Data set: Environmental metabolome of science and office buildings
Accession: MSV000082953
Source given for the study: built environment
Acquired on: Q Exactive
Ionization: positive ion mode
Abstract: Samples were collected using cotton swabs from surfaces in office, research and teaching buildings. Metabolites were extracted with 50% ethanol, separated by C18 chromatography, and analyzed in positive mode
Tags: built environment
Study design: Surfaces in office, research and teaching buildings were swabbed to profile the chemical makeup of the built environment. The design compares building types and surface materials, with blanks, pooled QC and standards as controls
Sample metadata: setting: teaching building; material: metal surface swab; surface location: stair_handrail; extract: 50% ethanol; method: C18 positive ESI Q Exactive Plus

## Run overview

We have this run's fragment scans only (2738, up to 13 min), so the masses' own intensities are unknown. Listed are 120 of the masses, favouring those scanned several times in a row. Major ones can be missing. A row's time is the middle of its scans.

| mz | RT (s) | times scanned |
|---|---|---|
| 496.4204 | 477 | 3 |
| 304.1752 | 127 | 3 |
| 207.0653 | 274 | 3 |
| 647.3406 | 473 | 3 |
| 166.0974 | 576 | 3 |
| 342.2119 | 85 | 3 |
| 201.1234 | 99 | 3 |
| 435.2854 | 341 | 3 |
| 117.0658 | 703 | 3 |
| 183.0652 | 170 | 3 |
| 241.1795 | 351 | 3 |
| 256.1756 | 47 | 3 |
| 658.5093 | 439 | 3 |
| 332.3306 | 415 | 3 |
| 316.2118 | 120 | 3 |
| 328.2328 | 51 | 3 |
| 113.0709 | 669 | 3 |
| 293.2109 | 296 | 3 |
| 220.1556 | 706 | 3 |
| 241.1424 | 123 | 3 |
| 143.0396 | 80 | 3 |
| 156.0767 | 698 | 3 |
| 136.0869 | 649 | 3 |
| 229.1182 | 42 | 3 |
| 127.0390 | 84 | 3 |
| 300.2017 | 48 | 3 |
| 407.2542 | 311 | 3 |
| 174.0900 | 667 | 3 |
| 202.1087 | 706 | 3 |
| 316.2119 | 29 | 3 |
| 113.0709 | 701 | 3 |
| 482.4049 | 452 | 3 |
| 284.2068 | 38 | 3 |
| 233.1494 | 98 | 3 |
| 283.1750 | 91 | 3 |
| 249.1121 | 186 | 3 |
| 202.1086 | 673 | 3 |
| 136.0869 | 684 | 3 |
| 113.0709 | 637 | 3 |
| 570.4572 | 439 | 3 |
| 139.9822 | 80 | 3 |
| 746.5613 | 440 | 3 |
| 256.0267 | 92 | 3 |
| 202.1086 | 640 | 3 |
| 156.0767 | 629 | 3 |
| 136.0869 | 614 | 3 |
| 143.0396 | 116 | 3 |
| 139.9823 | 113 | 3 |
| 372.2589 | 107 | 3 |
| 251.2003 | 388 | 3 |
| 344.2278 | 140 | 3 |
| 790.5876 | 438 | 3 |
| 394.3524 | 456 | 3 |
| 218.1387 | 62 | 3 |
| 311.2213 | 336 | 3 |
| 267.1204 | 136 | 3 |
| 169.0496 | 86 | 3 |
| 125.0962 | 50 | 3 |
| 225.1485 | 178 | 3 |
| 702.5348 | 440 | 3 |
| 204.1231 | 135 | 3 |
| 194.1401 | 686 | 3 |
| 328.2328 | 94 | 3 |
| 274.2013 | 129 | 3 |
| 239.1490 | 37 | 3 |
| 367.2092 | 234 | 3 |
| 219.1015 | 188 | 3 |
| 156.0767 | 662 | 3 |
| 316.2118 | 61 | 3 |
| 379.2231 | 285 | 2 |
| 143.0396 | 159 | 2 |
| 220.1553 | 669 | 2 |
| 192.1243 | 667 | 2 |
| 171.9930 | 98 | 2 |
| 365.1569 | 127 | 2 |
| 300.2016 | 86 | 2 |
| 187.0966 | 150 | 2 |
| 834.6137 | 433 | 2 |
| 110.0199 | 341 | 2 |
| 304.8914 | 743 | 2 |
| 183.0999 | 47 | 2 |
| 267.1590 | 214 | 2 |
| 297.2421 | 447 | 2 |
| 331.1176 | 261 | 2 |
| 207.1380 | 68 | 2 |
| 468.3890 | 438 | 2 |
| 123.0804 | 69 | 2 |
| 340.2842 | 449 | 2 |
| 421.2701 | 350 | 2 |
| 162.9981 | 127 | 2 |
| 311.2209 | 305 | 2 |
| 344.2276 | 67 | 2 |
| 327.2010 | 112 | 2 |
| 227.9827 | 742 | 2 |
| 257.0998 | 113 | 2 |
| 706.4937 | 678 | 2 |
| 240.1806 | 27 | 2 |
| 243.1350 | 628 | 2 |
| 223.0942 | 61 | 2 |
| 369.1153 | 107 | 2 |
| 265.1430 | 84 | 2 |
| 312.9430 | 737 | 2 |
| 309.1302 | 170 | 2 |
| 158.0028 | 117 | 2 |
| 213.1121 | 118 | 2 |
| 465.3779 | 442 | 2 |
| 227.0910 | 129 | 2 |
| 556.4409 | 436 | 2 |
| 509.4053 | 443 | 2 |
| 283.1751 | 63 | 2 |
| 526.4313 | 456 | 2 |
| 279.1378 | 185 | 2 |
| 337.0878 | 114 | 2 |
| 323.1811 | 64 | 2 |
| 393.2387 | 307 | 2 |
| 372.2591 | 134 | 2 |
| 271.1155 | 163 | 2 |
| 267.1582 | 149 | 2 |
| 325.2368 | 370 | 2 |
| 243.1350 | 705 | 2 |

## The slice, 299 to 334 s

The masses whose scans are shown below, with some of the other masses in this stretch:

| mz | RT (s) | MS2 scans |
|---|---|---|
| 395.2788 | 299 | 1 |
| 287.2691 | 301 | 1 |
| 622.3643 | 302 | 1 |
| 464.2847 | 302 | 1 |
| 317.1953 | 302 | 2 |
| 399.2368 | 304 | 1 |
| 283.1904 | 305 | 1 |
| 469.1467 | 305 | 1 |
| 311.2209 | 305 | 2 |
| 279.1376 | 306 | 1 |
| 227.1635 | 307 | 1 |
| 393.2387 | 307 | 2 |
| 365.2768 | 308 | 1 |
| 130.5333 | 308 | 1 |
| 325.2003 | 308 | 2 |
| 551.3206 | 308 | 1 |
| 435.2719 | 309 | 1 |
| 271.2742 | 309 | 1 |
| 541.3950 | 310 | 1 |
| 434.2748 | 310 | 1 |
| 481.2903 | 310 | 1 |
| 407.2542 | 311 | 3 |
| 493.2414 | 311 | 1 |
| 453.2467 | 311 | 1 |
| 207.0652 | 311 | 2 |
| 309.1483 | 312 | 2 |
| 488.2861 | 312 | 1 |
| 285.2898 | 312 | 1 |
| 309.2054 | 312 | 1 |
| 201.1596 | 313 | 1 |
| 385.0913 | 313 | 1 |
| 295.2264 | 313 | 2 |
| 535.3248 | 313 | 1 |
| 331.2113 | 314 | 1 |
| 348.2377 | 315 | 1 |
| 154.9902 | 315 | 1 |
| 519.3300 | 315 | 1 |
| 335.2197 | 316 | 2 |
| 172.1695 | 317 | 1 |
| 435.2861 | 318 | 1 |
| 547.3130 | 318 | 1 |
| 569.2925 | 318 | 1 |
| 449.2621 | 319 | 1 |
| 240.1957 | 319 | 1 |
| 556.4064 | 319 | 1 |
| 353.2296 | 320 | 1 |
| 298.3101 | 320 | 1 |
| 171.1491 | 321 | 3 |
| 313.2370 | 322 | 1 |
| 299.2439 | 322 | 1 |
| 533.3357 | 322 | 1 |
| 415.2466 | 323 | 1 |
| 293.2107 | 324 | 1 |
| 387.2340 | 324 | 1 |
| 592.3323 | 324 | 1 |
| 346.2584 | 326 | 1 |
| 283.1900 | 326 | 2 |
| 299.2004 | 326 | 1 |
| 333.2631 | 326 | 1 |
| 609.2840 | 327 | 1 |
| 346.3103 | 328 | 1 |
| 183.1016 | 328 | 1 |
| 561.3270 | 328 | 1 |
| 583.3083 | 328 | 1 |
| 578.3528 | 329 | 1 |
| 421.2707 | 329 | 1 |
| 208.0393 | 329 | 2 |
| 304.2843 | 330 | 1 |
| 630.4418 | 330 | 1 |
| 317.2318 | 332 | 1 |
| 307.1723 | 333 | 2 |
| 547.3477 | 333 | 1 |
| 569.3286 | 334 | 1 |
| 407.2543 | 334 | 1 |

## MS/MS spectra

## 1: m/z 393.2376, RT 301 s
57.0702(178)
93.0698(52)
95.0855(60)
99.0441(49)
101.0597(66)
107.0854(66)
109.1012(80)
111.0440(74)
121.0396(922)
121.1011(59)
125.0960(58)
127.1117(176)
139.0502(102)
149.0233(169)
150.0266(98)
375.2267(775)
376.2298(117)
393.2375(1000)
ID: Ion formula probably C21H33N2O5+. Estimated probability 0.63.
Peak assignments: m/z 57.0702 C4H9+; m/z 93.0698 C7H9+; m/z 95.0855 C7H11+; m/z 99.0441 C5H7O2+; m/z 101.0597 C5H9O2+; m/z 107.0854 C8H11+; m/z 109.1012 C8H13+; m/z 111.0440 C6H7O2+; m/z 121.0396 C6H5N2O+; m/z 121.1011 C9H13+; m/z 125.0960 C8H13O+; m/z 127.1117 C8H15O+; m/z 139.0502 C6H7N2O2+; m/z 149.0233 C8H5O3+; m/z 375.2267 C21H31N2O4+; m/z 393.2375 C21H33N2O5+ precursor

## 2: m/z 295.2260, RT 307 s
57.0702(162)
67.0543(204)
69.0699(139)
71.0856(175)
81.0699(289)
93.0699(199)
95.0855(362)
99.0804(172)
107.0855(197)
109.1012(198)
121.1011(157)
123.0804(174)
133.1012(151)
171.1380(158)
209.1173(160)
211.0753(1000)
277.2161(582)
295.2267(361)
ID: C18H31O3+; most likely C18H30O3 as [M+H]+. No structure assigned. Estimated probability 0.93.
Peak assignments: m/z 57.0702 C4H9+; m/z 67.0543 C5H7+; m/z 69.0699 C5H9+; m/z 71.0856 C5H11+; m/z 81.0699 C6H9+; m/z 93.0699 C7H9+; m/z 95.0855 C7H11+; m/z 99.0804 C6H11O+; m/z 107.0855 C8H11+; m/z 109.1012 C8H13+; m/z 121.1011 C9H13+; m/z 123.0804 C8H11O+; m/z 133.1012 C10H13+; m/z 171.1380 C10H19O2+; m/z 209.1173 C12H17O3+; m/z 277.2161 C18H29O2+; m/z 295.2267 C18H31O3+ precursor

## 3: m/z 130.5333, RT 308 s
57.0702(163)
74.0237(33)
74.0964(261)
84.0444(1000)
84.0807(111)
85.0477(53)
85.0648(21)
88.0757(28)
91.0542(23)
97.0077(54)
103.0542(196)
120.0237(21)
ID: Unknown.

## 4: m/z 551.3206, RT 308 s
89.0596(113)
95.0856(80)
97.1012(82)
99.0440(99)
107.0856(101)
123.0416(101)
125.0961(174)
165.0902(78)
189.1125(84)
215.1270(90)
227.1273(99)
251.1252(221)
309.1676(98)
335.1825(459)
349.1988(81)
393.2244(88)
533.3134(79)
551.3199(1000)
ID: Ion formula probably C28H48NaO9+. A better scan would help confirm this. Estimated probability 0.73.
Peak assignments: m/z 89.0596 C4H9O2+; m/z 95.0856 C7H11+; m/z 97.1012 C7H13+; m/z 99.0440 C5H7O2+; m/z 107.0856 C8H11+; m/z 123.0416 C5H8NaO2+; m/z 125.0961 C8H13O+; m/z 165.0902 C10H13O2+; m/z 189.1125 C9H17O4+; m/z 215.1270 C11H19O4+; m/z 227.1273 C12H19O4+; m/z 251.1252 C12H20NaO4+; m/z 309.1676 C15H26NaO5+; m/z 335.1825 C17H28NaO5+; m/z 349.1988 C18H30NaO5+; m/z 393.2244 C20H34NaO6+; m/z 551.3199 C28H48NaO9+ precursor

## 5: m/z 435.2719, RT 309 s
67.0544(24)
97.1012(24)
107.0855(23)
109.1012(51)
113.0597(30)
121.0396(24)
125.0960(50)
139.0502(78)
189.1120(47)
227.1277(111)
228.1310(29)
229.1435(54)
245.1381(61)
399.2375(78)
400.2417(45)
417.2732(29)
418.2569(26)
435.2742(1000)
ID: Ion formula probably C25H39O6+. A better scan would help confirm this. Estimated probability 0.56.
Peak assignments: m/z 67.0544 C5H7+; m/z 97.1012 C7H13+; m/z 107.0855 C8H11+; m/z 109.1012 C8H13+; m/z 113.0597 C6H9O2+; m/z 125.0960 C8H13O+; m/z 189.1120 C9H17O4+; m/z 227.1277 C12H19O4+; m/z 229.1435 C12H21O4+; m/z 245.1381 C12H21O5+; m/z 435.2742 C25H39O6+ precursor

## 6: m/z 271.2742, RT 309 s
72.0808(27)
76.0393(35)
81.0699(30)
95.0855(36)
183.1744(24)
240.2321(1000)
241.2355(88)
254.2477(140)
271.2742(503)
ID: Tentatively N-[3-(methylamino)propyl]dodecanamide, CCCCCCCCCCCC(=O)NCCCNC or a related isomer (C16H34N2O, [M+H]+). Estimated probability 0.66.
Peak assignments: m/z 240.2321 C15H30NO+; m/z 254.2477 C16H32NO+; m/z 271.2742 C16H35N2O+ precursor

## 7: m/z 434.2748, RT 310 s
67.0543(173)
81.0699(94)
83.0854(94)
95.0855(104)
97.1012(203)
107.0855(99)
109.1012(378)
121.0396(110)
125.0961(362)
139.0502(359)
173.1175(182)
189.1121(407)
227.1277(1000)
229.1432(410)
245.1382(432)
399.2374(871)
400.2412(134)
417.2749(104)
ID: C21H40NO8+; most likely C21H36O8 as [M+NH4]+. No structure assigned. Estimated probability 0.97.
Peak assignments: m/z 67.0543 C5H7+; m/z 81.0699 C6H9+; m/z 83.0854 C6H11+; m/z 95.0855 C7H11+; m/z 97.1012 C7H13+; m/z 107.0855 C8H11+; m/z 109.1012 C8H13+; m/z 125.0961 C8H13O+; m/z 173.1175 C9H17O3+; m/z 189.1121 C9H17O4+; m/z 227.1277 C12H19O4+; m/z 229.1432 C12H21O4+; m/z 245.1382 C12H21O5+; m/z 399.2374 C21H35O7+

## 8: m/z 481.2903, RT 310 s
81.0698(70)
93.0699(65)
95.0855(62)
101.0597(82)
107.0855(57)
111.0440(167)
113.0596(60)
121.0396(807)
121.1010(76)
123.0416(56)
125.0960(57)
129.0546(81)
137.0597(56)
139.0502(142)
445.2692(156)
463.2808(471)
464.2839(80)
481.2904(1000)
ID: Level 4: C25H41N2O7+.
Peak assignments: m/z 81.0698 C6H9+; m/z 93.0699 C7H9+; m/z 95.0855 C7H11+; m/z 101.0597 C5H9O2+; m/z 107.0855 C8H11+; m/z 111.0440 C6H7O2+; m/z 113.0596 C6H9O2+; m/z 121.0396 C6H5N2O+; m/z 121.1010 C9H13+; m/z 125.0960 C8H13O+; m/z 129.0546 C6H9O3+; m/z 137.0597 C8H9O2+; m/z 139.0502 C6H7N2O2+; m/z 445.2692 C25H37N2O5+; m/z 463.2808 C25H39N2O6+; m/z 481.2904 C25H41N2O7+ precursor

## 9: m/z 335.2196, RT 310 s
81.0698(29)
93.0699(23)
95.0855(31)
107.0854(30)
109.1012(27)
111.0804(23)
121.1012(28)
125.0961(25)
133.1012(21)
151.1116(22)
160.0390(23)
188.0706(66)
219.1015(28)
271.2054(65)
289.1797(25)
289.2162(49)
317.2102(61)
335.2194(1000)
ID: Ion formula probably C18H32NaO4+. A better scan would help confirm this. Estimated probability 0.76.
Peak assignments: m/z 81.0698 C6H9+; m/z 93.0699 C7H9+; m/z 95.0855 C7H11+; m/z 107.0854 C8H11+; m/z 109.1012 C8H13+; m/z 111.0804 C7H11O+; m/z 121.1012 C9H13+; m/z 125.0961 C8H13O+; m/z 133.1012 C10H13+; m/z 151.1116 C10H15O+; m/z 335.2194 C18H32NaO4+ precursor

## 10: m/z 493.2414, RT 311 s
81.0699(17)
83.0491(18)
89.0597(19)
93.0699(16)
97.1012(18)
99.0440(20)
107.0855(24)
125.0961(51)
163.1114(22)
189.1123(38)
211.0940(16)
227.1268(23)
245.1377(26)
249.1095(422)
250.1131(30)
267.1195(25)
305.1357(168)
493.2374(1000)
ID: Candidate ion formulas, none certain: C24H38NaO9+ 0.08. By mass alone: 163.1114 C11H15O+, 125.0961 C8H13O+, 107.0855 C8H11+.

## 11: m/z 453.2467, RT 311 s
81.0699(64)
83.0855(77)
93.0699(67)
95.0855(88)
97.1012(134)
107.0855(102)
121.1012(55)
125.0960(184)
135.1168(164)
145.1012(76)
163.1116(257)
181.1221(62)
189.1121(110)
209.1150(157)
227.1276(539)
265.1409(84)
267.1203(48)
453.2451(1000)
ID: Possibly a dimer of the ion at 227.1276. By mass alone: 163.1116 C11H15O+, 145.1012 C11H13+, 135.1168 C10H15+, 125.0960 C8H13O+, 121.1012 C9H13+, 107.0855 C8H11+, 97.1012 C7H13+, 95.0855 C7H11+, 93.0699 C7H9+, 83.0855 C6H11+, 81.0699 C6H9+.

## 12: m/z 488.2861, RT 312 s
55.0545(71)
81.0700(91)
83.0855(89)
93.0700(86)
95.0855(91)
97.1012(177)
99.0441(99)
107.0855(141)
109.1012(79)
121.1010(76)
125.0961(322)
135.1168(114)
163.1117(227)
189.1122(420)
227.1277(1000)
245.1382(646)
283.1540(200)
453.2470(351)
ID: Candidate ion formulas, none certain: C24H42NO9+ 0.40. By mass alone: 163.1117 C11H15O+, 135.1168 C10H15+, 125.0961 C8H13O+, 121.1010 C9H13+, 109.1012 C8H13+, 107.0855 C8H11+, 99.0441 C5H7O2+, 97.1012 C7H13+, 95.0855 C7H11+, 93.0700 C7H9+, 83.0855 C6H11+, 81.0700 C6H9+, 55.0545 C4H7+.

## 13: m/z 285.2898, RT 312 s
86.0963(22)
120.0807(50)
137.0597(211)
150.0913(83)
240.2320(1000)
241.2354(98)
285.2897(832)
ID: Likely N-[3-(Dimethylamino)propyl]dodecanamide, CCCCCCCCCCCC(=O)NCCCN(C)C or a close isomer (C17H36N2O, [M+H]+). Estimated probability 0.76.
Peak assignments: m/z 240.2320 C15H30NO+; m/z 285.2897 C17H37N2O+ precursor

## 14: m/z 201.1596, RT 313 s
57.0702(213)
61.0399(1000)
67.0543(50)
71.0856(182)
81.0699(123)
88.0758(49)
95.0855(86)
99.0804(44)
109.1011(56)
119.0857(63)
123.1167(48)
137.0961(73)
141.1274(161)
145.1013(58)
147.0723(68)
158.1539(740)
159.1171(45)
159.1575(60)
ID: C10H21N2O2+; most likely C10H20N2O2 as [M+H]+. No structure assigned. Estimated probability 1.00.
Structure candidates for C10H20N2O2 [M+H]+, most likely first: N-carbamoylnonanamide, CCCCCCCCC(=O)NC(N)=O: 0.49; something else: 0.51
Peak assignments: m/z 57.0702 C4H9+; m/z 67.0543 C5H7+; m/z 71.0856 C5H11+; m/z 81.0699 C6H9+; m/z 88.0758 C4H10NO+; m/z 95.0855 C7H11+; m/z 99.0804 C6H11O+; m/z 109.1011 C8H13+; m/z 119.0857 C9H11+; m/z 123.1167 C9H15+; m/z 137.0961 C9H13O+; m/z 141.1274 C9H17O+; m/z 158.1539 C9H20NO+

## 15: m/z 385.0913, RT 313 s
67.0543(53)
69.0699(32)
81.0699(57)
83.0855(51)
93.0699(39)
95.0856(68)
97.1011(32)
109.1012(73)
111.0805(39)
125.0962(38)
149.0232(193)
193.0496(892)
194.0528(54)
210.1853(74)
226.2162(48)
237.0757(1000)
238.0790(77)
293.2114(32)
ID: Ion formula probably C20H17O8+. Estimated probability 0.87.
Peak assignments: m/z 67.0543 C5H7+; m/z 81.0699 C6H9+; m/z 149.0232 C8H5O3+; m/z 193.0496 C10H9O4+; m/z 237.0757 C12H13O5+

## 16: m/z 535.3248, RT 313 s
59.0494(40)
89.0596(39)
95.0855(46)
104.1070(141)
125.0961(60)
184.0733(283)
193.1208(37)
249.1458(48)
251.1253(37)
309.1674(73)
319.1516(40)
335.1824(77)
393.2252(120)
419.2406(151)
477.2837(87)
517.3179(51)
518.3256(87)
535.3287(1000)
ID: By mass alone: 125.0961 C8H13O+, 104.1070 C5H14NO+, 95.0855 C7H11+, 89.0596 C4H9O2+, 59.0494 C3H7O+.

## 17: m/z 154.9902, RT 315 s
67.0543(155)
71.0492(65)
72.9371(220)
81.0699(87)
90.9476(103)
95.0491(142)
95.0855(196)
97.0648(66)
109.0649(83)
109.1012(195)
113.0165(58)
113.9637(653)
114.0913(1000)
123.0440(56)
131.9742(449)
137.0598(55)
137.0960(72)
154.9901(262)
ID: Probably not a sample metabolite as such: iron adduct ion, FeC4H7N2O+. A better scan would help confirm this. Estimated probability 0.94.

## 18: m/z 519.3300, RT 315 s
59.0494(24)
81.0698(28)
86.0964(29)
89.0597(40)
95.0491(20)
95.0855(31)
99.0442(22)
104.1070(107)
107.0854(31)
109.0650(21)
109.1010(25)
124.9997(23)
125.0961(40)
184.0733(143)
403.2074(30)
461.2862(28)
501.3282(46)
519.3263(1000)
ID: By mass alone: 125.0961 C8H13O+, 109.1010 C8H13+, 109.0650 C7H9O+, 107.0854 C8H11+, 104.1070 C5H14NO+, 99.0442 C5H7O2+, 95.0855 C7H11+, 95.0491 C6H7O+, 89.0597 C4H9O2+, 86.0964 C5H12N+, 81.0698 C6H9+, 59.0494 C3H7O+.

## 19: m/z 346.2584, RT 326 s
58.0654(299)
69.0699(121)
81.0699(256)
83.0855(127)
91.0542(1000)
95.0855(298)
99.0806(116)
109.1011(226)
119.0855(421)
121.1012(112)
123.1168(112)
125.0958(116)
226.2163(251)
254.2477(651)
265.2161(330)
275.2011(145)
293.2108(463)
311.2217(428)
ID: Ion formula C18H36NO5+; adduct and structure open. Estimated probability 0.91.
Peak assignments: m/z 58.0654 C3H8N+; m/z 69.0699 C5H9+; m/z 81.0699 C6H9+; m/z 83.0855 C6H11+; m/z 91.0542 C7H7+; m/z 95.0855 C7H11+; m/z 99.0806 C6H11O+; m/z 109.1011 C8H13+; m/z 119.0855 C9H11+; m/z 121.1012 C9H13+; m/z 123.1168 C9H15+; m/z 125.0958 C8H13O+; m/z 226.2163 C14H28NO+; m/z 254.2477 C16H32NO+; m/z 265.2161 C17H29O2+; m/z 275.2011 C18H27O2+; m/z 293.2108 C18H29O3+; m/z 311.2217 C18H31O4+

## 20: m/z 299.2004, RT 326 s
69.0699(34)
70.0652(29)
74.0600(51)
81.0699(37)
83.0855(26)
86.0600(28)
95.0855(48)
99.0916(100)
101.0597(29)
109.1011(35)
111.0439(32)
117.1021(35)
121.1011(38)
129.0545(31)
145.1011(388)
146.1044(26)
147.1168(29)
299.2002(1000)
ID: Ion formula probably C20H27O2+. Estimated probability 0.86.
Structure candidates, most likely first: 5,6-epoxyretinoate, CC(C=CC12OC1(C)CCCC2(C)C)=CC=CC(C)=CC(=O)O as [M+H-H2O]+: 0.07; C=C1Cc2cc(O)ccc2C2CCC3(C)CC(C)(O)CC3C12 as [M+H]+: 0.05; C=C(C)C1CC=C(C)C(=O)C1C1C(=O)C(C)=CCC1C(=C)C as [M+H]+: 0.04; something else: 0.84
Peak assignments: m/z 69.0699 C5H9+; m/z 81.0699 C6H9+; m/z 83.0855 C6H11+; m/z 95.0855 C7H11+; m/z 101.0597 C5H9O2+; m/z 109.1011 C8H13+; m/z 111.0439 C6H7O2+; m/z 121.1011 C9H13+; m/z 145.1011 C11H13+; m/z 147.1168 C11H15+; m/z 299.2002 C20H27O2+ precursor

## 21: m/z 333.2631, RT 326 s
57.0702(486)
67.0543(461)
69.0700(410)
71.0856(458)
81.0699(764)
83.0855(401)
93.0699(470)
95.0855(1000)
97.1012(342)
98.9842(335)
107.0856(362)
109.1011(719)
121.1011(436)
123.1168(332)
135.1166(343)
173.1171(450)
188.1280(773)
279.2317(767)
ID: Ion formula probably C18H37O5+. A better scan would help confirm this. Estimated probability 0.72.
Peak assignments: m/z 57.0702 C4H9+; m/z 67.0543 C5H7+; m/z 69.0700 C5H9+; m/z 71.0856 C5H11+; m/z 81.0699 C6H9+; m/z 83.0855 C6H11+; m/z 93.0699 C7H9+; m/z 95.0855 C7H11+; m/z 97.1012 C7H13+; m/z 107.0856 C8H11+; m/z 109.1011 C8H13+; m/z 121.1011 C9H13+; m/z 123.1168 C9H15+; m/z 135.1166 C10H15+; m/z 173.1171 C9H17O3+; m/z 279.2317 C18H31O2+

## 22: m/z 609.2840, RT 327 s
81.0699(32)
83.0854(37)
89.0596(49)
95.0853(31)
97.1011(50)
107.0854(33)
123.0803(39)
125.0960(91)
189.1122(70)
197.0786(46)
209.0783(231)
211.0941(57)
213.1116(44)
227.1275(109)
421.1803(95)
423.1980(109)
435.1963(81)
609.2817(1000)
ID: By mass alone: 125.0960 C8H13O+, 123.0803 C8H11O+, 107.0854 C8H11+, 97.1011 C7H13+, 95.0853 C7H11+, 89.0596 C4H9O2+, 83.0854 C6H11+, 81.0699 C6H9+.

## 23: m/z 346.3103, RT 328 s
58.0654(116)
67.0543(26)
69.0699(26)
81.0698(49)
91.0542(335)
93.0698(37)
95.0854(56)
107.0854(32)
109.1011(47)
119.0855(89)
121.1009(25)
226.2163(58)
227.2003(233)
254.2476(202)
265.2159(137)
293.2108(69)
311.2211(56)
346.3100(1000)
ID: C23H40NO+; most likely C23H40NO as [M]+. No structure assigned. Estimated probability 0.92.
Structure candidates for C23H40NO [M]+, most likely first: CC(=O)CCCCCCCCCCCC[N+](C)(C)Cc1ccccc1: 0.49; something else: 0.51
Peak assignments: m/z 58.0654 C3H8N+; m/z 67.0543 C5H7+; m/z 69.0699 C5H9+; m/z 81.0698 C6H9+; m/z 91.0542 C7H7+; m/z 93.0698 C7H9+; m/z 95.0854 C7H11+; m/z 107.0854 C8H11+; m/z 109.1011 C8H13+; m/z 119.0855 C9H11+; m/z 121.1009 C9H13+; m/z 226.2163 C14H28NO+; m/z 254.2476 C16H32NO+; m/z 346.3100 C23H40NO+ precursor

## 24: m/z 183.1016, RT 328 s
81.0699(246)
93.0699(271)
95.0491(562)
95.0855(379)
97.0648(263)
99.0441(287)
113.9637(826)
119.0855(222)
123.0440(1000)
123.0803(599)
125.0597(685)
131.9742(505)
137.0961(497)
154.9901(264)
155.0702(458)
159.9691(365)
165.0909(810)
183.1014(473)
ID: C10H15O3+; most likely C10H14O3 as [M+H]+. No structure assigned. Estimated probability 0.80.
Peak assignments: m/z 81.0699 C6H9+; m/z 93.0699 C7H9+; m/z 95.0491 C6H7O+; m/z 95.0855 C7H11+; m/z 97.0648 C6H9O+; m/z 99.0441 C5H7O2+; m/z 119.0855 C9H11+; m/z 123.0440 C7H7O2+; m/z 123.0803 C8H11O+; m/z 125.0597 C7H9O2+; m/z 137.0961 C9H13O+; m/z 155.0702 C8H11O3+; m/z 165.0909 C10H13O2+; m/z 183.1014 C10H15O3+ precursor

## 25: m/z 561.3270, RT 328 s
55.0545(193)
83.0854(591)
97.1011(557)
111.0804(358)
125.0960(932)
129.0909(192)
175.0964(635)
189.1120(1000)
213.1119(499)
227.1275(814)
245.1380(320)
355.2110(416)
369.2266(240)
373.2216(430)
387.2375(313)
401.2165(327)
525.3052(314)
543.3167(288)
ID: Ion formula probably C28H49O11+.
Peak assignments: m/z 55.0545 C4H7+; m/z 83.0854 C6H11+; m/z 97.1011 C7H13+; m/z 111.0804 C7H11O+; m/z 125.0960 C8H13O+; m/z 129.0909 C7H13O2+; m/z 175.0964 C8H15O4+; m/z 189.1120 C9H17O4+; m/z 213.1119 C11H17O4+; m/z 227.1275 C12H19O4+; m/z 245.1380 C12H21O5+; m/z 355.2110 C19H31O6+; m/z 369.2266 C20H33O6+; m/z 373.2216 C19H33O7+; m/z 387.2375 C20H35O7+; m/z 401.2165 C20H33O8+; m/z 525.3052 C28H45O9+; m/z 543.3167 C28H47O10+

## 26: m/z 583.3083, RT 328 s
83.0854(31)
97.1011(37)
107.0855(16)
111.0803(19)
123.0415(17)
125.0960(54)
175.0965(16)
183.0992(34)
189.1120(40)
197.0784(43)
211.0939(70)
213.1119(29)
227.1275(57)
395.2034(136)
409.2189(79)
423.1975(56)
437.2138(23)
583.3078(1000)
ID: Ion formula probably C28H48NaO11+. Estimated probability 0.57.
Peak assignments: m/z 83.0854 C6H11+; m/z 97.1011 C7H13+; m/z 107.0855 C8H11+; m/z 111.0803 C7H11O+; m/z 123.0415 C5H8NaO2+; m/z 125.0960 C8H13O+; m/z 175.0965 C8H15O4+; m/z 183.0992 C8H16NaO3+; m/z 189.1120 C9H17O4+; m/z 197.0784 C8H14NaO4+; m/z 211.0939 C9H16NaO4+; m/z 213.1119 C11H17O4+; m/z 227.1275 C12H19O4+; m/z 395.2034 C19H32NaO7+; m/z 409.2189 C20H34NaO7+; m/z 423.1975 C20H32NaO8+; m/z 437.2138 C21H34NaO8+; m/z 583.3078 C28H48NaO11+ precursor

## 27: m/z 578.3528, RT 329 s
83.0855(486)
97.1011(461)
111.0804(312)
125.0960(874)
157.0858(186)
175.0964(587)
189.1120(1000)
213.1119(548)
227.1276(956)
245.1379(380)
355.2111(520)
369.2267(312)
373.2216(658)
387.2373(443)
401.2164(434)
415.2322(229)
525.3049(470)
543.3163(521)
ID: Ion formula probably C28H52NO11+.
Peak assignments: m/z 83.0855 C6H11+; m/z 97.1011 C7H13+; m/z 111.0804 C7H11O+; m/z 125.0960 C8H13O+; m/z 157.0858 C8H13O3+; m/z 175.0964 C8H15O4+; m/z 189.1120 C9H17O4+; m/z 213.1119 C11H17O4+; m/z 227.1276 C12H19O4+; m/z 245.1379 C12H21O5+; m/z 355.2111 C19H31O6+; m/z 369.2267 C20H33O6+; m/z 373.2216 C19H33O7+; m/z 387.2373 C20H35O7+; m/z 401.2164 C20H33O8+; m/z 415.2322 C21H35O8+; m/z 525.3049 C28H45O9+; m/z 543.3163 C28H47O10+

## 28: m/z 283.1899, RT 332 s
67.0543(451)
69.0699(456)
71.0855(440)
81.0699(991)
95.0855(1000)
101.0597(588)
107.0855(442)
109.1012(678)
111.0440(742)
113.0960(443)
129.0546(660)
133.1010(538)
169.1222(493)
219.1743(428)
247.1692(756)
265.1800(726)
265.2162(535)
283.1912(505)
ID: C16H27O4+; most likely C16H26O4 as [M+H]+. No structure assigned. Estimated probability 0.78.
Structure candidates for C16H26O4 [M+H]+, most likely first: CCCCCC=CC=CCOC(=O)CCCCC(=O)O (in silico): 0.10; 6-(3,7-dimethylocta-2,6-dienoxy)-6-oxohexanoic acid, CC(C)=CCCC(C)=CCOC(=O)CCCCC(=O)O: 0.06; something else: 0.84
Peak assignments: m/z 67.0543 C5H7+; m/z 69.0699 C5H9+; m/z 71.0855 C5H11+; m/z 81.0699 C6H9+; m/z 95.0855 C7H11+; m/z 101.0597 C5H9O2+; m/z 107.0855 C8H11+; m/z 109.1012 C8H13+; m/z 111.0440 C6H7O2+; m/z 113.0960 C7H13O+; m/z 129.0546 C6H9O3+; m/z 133.1010 C10H13+; m/z 169.1222 C10H17O2+; m/z 219.1743 C15H23O+; m/z 247.1692 C16H23O2+; m/z 265.1800 C16H25O3+; m/z 283.1912 C16H27O4+ precursor

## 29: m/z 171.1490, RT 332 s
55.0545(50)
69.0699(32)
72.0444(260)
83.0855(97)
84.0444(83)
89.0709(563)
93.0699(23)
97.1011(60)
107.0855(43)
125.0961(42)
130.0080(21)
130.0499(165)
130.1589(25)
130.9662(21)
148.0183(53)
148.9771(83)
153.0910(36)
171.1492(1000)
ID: C9H19N2O+; most likely C9H18N2O as [M+H]+. No structure assigned. Estimated probability 0.91.
Structure candidates for C9H18N2O [M+H]+, most likely first: 3-Cyclohexyl-1,1-dimethylurea, CN(C)C(=O)NC1CCCCC1: 0.14; something else: 0.86
Peak assignments: m/z 55.0545 C4H7+; m/z 69.0699 C5H9+; m/z 72.0444 C3H6NO+; m/z 83.0855 C6H11+; m/z 84.0444 C4H6NO+; m/z 89.0709 C3H9N2O+; m/z 93.0699 C7H9+; m/z 97.1011 C7H13+; m/z 107.0855 C8H11+; m/z 125.0961 C8H13O+; m/z 171.1492 C9H19N2O+ precursor

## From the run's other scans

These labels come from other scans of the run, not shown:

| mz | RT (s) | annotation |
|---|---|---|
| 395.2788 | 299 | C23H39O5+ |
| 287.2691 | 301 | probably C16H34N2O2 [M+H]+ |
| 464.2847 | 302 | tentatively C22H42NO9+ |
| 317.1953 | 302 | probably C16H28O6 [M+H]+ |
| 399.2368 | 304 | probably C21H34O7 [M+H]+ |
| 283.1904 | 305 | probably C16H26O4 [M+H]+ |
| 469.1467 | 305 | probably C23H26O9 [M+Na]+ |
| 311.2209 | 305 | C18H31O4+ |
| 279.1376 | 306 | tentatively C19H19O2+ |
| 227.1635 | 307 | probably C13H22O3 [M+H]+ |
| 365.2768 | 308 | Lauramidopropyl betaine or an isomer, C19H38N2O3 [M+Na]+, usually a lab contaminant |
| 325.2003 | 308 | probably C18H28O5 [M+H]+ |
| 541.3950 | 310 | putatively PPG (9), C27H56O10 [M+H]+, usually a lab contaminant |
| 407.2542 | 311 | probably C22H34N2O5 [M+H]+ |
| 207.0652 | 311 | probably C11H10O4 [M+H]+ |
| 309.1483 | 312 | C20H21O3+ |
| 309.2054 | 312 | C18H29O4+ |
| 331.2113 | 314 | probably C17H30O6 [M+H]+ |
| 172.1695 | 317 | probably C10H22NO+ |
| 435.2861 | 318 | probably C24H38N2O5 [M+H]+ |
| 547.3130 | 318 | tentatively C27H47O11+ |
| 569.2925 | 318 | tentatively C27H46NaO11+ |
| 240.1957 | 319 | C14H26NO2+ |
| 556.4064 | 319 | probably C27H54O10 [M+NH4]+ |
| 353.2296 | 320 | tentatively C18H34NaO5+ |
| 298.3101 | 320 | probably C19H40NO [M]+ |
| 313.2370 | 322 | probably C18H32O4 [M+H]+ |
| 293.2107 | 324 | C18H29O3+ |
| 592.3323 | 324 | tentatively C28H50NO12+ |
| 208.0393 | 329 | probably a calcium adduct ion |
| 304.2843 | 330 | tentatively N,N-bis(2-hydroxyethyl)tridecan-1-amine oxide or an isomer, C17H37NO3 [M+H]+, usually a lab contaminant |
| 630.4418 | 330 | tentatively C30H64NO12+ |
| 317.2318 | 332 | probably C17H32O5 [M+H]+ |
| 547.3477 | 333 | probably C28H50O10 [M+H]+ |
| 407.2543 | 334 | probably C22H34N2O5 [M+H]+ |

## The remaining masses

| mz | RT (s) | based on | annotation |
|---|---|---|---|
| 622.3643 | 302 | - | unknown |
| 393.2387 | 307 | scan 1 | tentatively C21H33N2O5+ |
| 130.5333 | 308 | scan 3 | unknown |
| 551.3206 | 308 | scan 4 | tentatively C28H48NaO9+ |
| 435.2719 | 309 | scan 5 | tentatively C25H39O6+ |
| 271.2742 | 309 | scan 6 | tentatively N-[3-(methylamino)propyl]dodecanamide or an isomer, C16H34N2O [M+H]+, usually a lab contaminant |
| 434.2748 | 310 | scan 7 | probably C21H36O8 [M+NH4]+ |
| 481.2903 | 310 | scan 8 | C25H41N2O7+ |
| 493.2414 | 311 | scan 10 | unknown |
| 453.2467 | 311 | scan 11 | unknown |
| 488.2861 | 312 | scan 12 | unknown |
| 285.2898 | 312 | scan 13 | likely N-[3-(Dimethylamino)propyl]dodecanamide or an isomer, C17H36N2O [M+H]+, usually a lab contaminant |
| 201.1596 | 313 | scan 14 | probably C10H20N2O2 [M+H]+ |
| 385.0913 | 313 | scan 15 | tentatively C20H17O8+ |
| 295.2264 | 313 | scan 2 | probably C18H30O3 [M+H]+ |
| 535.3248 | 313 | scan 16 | unknown |
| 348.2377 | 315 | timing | probably [M+NH4]+ of the molecule that gives 331.2113 (C17H30O6) |
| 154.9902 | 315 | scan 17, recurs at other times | probably an iron adduct ion (perhaps background, or a peak's tail) |
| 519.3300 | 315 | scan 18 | unknown |
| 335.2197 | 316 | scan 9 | tentatively C18H32NaO4+ |
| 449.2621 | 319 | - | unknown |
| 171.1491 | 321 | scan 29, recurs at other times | probably C9H18N2O [M+H]+ (perhaps background, or a peak's tail) |
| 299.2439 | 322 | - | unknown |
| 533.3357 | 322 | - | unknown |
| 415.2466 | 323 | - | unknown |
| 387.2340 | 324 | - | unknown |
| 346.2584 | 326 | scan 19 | C18H36NO5+ |
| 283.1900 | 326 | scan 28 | probably C16H26O4 [M+H]+ |
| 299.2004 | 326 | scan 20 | tentatively C20H27O2+ |
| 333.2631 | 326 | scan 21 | tentatively C18H37O5+ |
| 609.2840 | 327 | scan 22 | unknown |
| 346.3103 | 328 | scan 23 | probably C23H40NO [M]+ |
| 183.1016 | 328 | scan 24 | probably C10H14O3 [M+H]+ |
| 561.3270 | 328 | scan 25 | tentatively C28H49O11+ |
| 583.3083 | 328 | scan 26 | tentatively C28H48NaO11+ |
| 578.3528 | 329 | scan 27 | tentatively C28H52NO11+ |
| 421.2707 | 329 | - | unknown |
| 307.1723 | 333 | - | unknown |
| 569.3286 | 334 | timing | probably [M+Na]+ of the molecule that gives 547.3477 (C28H50O10) |

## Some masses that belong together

- At 314 s, 2 masses probably come from one molecule, C17H30O6: 331.2113 [M+H]+ and 348.2377 [M+NH4]+.
- At 333 s, 2 masses probably come from one molecule, C28H50O10: 547.3477 [M+H]+ and 569.3286 [M+Na]+.